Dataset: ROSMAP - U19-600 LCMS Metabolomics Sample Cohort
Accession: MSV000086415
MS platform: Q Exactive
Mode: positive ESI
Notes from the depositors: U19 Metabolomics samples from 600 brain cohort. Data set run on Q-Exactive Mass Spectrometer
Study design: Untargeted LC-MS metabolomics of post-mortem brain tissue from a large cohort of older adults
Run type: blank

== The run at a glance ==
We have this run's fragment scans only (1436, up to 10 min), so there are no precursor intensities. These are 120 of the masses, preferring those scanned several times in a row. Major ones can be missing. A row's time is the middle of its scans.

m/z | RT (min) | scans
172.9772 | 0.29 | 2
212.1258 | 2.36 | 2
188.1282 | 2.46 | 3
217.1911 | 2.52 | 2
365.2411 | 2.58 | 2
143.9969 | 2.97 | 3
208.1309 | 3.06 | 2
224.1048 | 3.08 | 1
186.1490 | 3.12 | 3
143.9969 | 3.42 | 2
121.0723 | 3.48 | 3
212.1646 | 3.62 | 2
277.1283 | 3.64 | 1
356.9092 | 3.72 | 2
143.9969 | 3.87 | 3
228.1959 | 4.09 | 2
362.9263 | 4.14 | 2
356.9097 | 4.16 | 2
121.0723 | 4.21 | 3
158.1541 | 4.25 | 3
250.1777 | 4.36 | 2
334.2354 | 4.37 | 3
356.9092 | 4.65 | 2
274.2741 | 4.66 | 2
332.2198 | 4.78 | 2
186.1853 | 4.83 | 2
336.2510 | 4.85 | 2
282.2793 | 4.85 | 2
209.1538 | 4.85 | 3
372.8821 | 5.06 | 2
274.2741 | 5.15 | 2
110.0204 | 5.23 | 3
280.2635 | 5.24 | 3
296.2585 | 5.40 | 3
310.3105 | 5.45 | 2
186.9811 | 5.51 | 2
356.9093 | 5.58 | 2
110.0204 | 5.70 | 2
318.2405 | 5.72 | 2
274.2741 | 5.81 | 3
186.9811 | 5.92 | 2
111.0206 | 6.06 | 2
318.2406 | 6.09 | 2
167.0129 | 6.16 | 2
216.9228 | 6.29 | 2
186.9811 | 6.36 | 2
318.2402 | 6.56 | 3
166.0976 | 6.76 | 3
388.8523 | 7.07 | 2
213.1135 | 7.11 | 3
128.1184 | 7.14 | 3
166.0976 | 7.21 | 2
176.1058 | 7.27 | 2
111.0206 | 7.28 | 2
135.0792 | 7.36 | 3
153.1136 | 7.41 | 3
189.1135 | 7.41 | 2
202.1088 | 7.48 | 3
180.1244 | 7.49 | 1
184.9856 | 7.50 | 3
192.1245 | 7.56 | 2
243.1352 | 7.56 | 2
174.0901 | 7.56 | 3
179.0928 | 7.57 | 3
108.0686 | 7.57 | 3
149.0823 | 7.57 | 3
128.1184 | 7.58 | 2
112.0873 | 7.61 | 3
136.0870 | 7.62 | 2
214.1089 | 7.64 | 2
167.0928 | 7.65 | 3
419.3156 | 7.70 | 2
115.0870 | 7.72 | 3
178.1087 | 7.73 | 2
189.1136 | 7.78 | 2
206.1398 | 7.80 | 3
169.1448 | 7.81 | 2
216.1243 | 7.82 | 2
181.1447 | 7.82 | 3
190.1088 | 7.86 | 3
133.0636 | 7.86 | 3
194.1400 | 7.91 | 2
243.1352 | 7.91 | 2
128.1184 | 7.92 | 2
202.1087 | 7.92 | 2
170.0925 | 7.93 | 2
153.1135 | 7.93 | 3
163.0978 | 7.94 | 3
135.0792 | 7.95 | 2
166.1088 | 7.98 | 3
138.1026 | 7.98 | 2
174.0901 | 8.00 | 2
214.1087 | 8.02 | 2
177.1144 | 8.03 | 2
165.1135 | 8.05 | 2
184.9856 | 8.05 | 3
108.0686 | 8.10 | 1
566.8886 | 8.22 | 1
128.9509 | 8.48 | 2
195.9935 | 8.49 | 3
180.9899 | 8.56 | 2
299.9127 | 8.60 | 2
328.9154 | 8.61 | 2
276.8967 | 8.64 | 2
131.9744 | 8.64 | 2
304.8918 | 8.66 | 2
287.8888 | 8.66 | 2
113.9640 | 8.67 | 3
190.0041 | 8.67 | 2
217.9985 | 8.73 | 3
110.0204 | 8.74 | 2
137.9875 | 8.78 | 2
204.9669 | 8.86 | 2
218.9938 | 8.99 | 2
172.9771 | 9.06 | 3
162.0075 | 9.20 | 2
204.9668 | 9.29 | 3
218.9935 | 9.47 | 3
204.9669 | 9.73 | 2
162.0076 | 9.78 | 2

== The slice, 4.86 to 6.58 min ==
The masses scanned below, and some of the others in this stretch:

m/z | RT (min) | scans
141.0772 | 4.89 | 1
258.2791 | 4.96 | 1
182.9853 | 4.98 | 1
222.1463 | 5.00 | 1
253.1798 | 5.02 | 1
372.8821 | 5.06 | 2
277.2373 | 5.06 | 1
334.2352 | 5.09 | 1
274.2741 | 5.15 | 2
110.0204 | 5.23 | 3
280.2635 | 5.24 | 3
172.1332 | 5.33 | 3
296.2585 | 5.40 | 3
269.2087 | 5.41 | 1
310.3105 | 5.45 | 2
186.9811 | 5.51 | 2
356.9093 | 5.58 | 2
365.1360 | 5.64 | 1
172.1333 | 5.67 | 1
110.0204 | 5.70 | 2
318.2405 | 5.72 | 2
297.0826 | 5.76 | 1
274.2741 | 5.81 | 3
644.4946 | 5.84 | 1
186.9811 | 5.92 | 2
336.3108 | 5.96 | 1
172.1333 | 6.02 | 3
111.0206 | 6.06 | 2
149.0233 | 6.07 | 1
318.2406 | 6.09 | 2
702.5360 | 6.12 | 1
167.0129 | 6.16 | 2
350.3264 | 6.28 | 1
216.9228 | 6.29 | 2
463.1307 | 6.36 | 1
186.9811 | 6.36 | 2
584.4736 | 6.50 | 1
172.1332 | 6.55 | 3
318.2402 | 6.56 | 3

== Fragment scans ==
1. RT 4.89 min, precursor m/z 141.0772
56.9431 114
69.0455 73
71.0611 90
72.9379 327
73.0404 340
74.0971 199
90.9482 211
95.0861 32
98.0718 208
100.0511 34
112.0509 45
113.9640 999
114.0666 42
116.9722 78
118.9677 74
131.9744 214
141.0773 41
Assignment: Tentative composition C5H9N4O+. Some main peaks are unassigned, so the spectrum may be mixed.

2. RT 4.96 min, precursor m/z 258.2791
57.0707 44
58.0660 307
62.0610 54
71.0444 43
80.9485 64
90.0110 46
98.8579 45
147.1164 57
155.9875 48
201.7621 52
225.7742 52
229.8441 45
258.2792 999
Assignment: Tentative composition C16H36NO+.

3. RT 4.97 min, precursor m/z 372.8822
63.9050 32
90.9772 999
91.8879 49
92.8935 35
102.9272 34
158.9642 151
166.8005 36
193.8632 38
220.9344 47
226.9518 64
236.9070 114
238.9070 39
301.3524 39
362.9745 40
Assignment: Likely inorganic or metal-containing ion.

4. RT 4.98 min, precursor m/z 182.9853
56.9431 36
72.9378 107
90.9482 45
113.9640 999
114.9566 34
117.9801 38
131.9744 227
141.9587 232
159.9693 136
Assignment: Likely inorganic or metal-containing ion.

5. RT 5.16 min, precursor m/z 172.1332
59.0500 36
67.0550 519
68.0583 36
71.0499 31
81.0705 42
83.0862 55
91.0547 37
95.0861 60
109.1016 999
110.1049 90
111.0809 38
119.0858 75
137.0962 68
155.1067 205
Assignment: C9H18NO2+; most likely C9H14O2 as [M+NH4]+. No structure assigned.
Peak formulas, by exact mass: 67.0550 C5H7+; 81.0705 C6H9+; 83.0862 C6H11+; 95.0861 C7H11+; 109.1016 C8H13+; 119.0858 C9H11+; 137.0962 C9H13O+; 155.1067 C9H15O2+

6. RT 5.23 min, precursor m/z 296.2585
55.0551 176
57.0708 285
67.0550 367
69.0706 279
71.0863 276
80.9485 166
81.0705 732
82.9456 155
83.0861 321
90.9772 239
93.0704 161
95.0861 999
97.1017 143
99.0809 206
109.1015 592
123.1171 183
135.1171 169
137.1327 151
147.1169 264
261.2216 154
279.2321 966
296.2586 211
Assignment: Ion formula C18H34NO2+; adduct and structure open.
Peak formulas, by exact mass: 55.0551 C4H7+; 57.0708 C4H9+; 67.0550 C5H7+; 69.0706 C5H9+; 71.0863 C5H11+; 81.0705 C6H9+; 83.0861 C6H11+; 93.0704 C7H9+; 95.0861 C7H11+; 97.1017 C7H13+; 99.0809 C6H11O+; 109.1015 C8H13+; 123.1171 C9H15+; 135.1171 C10H15+; 137.1327 C10H17+; 147.1169 C11H15+; 261.2216 C18H29O+; 279.2321 C18H31O2+; 296.2586 C18H34NO2+ (precursor)

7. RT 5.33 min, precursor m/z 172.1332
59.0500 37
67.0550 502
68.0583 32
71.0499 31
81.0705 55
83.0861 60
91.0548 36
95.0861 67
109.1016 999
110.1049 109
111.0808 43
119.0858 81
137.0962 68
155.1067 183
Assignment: C9H18NO2+; most likely C9H14O2 as [M+NH4]+. No structure assigned.
Peak formulas, by exact mass: 67.0550 C5H7+; 81.0705 C6H9+; 83.0861 C6H11+; 95.0861 C7H11+; 109.1016 C8H13+; 111.0808 C7H11O+; 119.0858 C9H11+; 137.0962 C9H13O+; 155.1067 C9H15O2+

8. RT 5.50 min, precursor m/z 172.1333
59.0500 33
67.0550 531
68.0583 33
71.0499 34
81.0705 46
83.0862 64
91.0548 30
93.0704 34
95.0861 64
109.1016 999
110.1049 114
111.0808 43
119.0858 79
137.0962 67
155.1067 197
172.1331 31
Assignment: C9H18NO2+; most likely C9H14O2 as [M+NH4]+. No structure assigned.
Peak formulas, by exact mass: 67.0550 C5H7+; 81.0705 C6H9+; 83.0862 C6H11+; 95.0861 C7H11+; 109.1016 C8H13+; 111.0808 C7H11O+; 119.0858 C9H11+; 137.0962 C9H13O+; 155.1067 C9H15O2+; 172.1331 C9H18NO2+ (precursor)

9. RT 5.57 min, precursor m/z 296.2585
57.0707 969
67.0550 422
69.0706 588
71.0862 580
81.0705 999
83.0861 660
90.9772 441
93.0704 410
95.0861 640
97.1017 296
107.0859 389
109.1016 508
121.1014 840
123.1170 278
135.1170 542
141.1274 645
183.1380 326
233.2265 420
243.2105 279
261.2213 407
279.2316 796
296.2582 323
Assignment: Ion formula C18H34NO2+; adduct and structure open.
Peak formulas, by exact mass: 57.0707 C4H9+; 67.0550 C5H7+; 69.0706 C5H9+; 71.0862 C5H11+; 81.0705 C6H9+; 83.0861 C6H11+; 93.0704 C7H9+; 95.0861 C7H11+; 97.1017 C7H13+; 107.0859 C8H11+; 109.1016 C8H13+; 121.1014 C9H13+; 123.1170 C9H15+; 135.1170 C10H15+; 141.1274 C9H17O+; 183.1380 C11H19O2+; 233.2265 C17H29+; 243.2105 C18H27+; 261.2213 C18H29O+; 279.2316 C18H31O2+; 296.2582 C18H34NO2+ (precursor)

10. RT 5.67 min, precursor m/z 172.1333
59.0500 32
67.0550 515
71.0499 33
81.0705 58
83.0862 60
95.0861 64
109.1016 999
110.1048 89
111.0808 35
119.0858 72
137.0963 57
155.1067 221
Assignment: C9H18NO2+; most likely C9H14O2 as [M+NH4]+. No structure assigned.
Peak formulas, by exact mass: 67.0550 C5H7+; 81.0705 C6H9+; 83.0862 C6H11+; 95.0861 C7H11+; 109.1016 C8H13+; 119.0858 C9H11+; 137.0963 C9H13O+; 155.1067 C9H15O2+

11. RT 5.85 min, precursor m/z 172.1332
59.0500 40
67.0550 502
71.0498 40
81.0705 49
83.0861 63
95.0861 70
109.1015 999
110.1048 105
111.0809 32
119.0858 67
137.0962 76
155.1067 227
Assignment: C9H18NO2+; most likely C9H14O2 as [M+NH4]+. No structure assigned.
Peak formulas, by exact mass: 67.0550 C5H7+; 81.0705 C6H9+; 83.0861 C6H11+; 95.0861 C7H11+; 109.1015 C8H13+; 119.0858 C9H11+; 137.0962 C9H13O+; 155.1067 C9H15O2+

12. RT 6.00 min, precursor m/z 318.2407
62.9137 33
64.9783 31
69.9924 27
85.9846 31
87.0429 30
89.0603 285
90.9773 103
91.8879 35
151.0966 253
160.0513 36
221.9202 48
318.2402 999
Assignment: Ion formula C18H33NNaO2+; adduct and structure open. Another ion of the same compound would help confirm this.
Peak formulas, by exact mass: 69.9924 C2NO2+; 318.2402 C18H33NNaO2+ (precursor)

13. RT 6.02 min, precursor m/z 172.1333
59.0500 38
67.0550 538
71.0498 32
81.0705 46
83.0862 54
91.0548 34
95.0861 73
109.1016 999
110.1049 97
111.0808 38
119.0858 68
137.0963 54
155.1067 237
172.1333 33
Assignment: Ion formula C9H18NO2+; adduct and structure open.
Peak formulas, by exact mass: 67.0550 C5H7+; 81.0705 C6H9+; 83.0862 C6H11+; 95.0861 C7H11+; 109.1016 C8H13+; 119.0858 C9H11+; 137.0963 C9H13O+; 155.1067 C9H15O2+; 172.1333 C9H18NO2+ (precursor)

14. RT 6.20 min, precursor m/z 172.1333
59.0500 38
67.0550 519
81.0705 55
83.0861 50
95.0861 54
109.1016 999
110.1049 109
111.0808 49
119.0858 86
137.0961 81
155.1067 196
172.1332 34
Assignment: C9H18NO2+; most likely C9H14O2 as [M+NH4]+. No structure assigned.
Peak formulas, by exact mass: 67.0550 C5H7+; 81.0705 C6H9+; 83.0861 C6H11+; 95.0861 C7H11+; 109.1016 C8H13+; 111.0808 C7H11O+; 119.0858 C9H11+; 137.0961 C9H13O+; 155.1067 C9H15O2+; 172.1332 C9H18NO2+ (precursor)

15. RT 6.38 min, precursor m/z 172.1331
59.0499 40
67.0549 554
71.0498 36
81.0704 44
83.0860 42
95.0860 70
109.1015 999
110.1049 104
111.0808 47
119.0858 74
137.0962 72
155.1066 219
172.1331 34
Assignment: C9H18NO2+; most likely C9H14O2 as [M+NH4]+. No structure assigned.
Peak formulas, by exact mass: 67.0549 C5H7+; 81.0704 C6H9+; 83.0860 C6H11+; 95.0860 C7H11+; 109.1015 C8H13+; 111.0808 C7H11O+; 119.0858 C9H11+; 137.0962 C9H13O+; 155.1066 C9H15O2+; 172.1331 C9H18NO2+ (precursor)

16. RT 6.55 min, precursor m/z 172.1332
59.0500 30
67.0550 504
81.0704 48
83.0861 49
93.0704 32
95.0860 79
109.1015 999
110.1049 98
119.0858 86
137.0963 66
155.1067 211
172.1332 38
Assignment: C9H18NO2+; most likely C9H14O2 as [M+NH4]+. No structure assigned.
Peak formulas, by exact mass: 67.0550 C5H7+; 81.0704 C6H9+; 83.0861 C6H11+; 95.0860 C7H11+; 109.1015 C8H13+; 119.0858 C9H11+; 137.0963 C9H13O+; 155.1067 C9H15O2+; 172.1332 C9H18NO2+ (precursor)

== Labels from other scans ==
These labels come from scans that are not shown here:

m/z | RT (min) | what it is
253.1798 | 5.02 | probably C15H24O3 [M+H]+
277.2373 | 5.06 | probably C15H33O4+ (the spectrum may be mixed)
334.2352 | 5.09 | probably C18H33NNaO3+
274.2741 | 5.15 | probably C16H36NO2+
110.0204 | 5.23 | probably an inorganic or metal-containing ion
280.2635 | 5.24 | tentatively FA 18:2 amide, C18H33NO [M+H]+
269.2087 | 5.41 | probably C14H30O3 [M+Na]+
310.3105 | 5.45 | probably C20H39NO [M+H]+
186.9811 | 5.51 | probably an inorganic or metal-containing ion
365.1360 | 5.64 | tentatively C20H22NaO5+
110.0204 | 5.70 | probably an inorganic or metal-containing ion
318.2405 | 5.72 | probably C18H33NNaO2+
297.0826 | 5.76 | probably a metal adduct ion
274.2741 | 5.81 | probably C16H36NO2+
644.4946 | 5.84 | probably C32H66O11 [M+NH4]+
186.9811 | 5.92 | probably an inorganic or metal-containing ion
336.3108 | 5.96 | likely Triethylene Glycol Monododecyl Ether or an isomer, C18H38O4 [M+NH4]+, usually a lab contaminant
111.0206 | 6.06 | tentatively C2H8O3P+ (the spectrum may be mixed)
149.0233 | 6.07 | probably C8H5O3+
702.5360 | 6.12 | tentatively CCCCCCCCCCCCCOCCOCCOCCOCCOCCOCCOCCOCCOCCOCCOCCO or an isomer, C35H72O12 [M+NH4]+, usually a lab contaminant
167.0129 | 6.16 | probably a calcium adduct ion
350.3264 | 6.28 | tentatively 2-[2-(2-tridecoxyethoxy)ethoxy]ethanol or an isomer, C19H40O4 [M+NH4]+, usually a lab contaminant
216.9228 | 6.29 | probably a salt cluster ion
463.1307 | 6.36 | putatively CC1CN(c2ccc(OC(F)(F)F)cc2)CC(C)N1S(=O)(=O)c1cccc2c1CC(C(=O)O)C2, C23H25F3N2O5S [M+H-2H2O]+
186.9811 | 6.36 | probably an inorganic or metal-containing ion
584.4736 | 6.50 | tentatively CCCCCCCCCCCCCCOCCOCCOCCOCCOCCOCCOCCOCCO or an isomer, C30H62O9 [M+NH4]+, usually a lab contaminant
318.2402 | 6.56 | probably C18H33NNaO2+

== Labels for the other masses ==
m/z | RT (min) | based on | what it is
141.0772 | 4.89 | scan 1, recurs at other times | tentatively C5H9N4O+ (the spectrum may be mixed) (perhaps background, or a peak's tail)
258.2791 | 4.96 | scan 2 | tentatively C16H36NO+
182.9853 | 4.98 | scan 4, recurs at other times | probably an inorganic or metal-containing ion (perhaps background, or a peak's tail)
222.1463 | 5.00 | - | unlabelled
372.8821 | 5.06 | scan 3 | probably an inorganic or metal-containing ion
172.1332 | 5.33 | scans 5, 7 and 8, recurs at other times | probably C9H14O2 [M+NH4]+ (perhaps background, or a peak's tail)
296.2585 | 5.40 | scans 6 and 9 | C18H34NO2+
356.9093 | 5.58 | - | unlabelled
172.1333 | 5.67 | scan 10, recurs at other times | probably C9H14O2 [M+NH4]+ (perhaps background, or a peak's tail)
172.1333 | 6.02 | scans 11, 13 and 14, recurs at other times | probably C9H14O2 [M+NH4]+ (perhaps background, or a peak's tail)
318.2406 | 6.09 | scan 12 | probably C18H33NNaO2+
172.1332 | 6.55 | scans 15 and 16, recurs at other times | probably C9H14O2 [M+NH4]+ (perhaps background, or a peak's tail)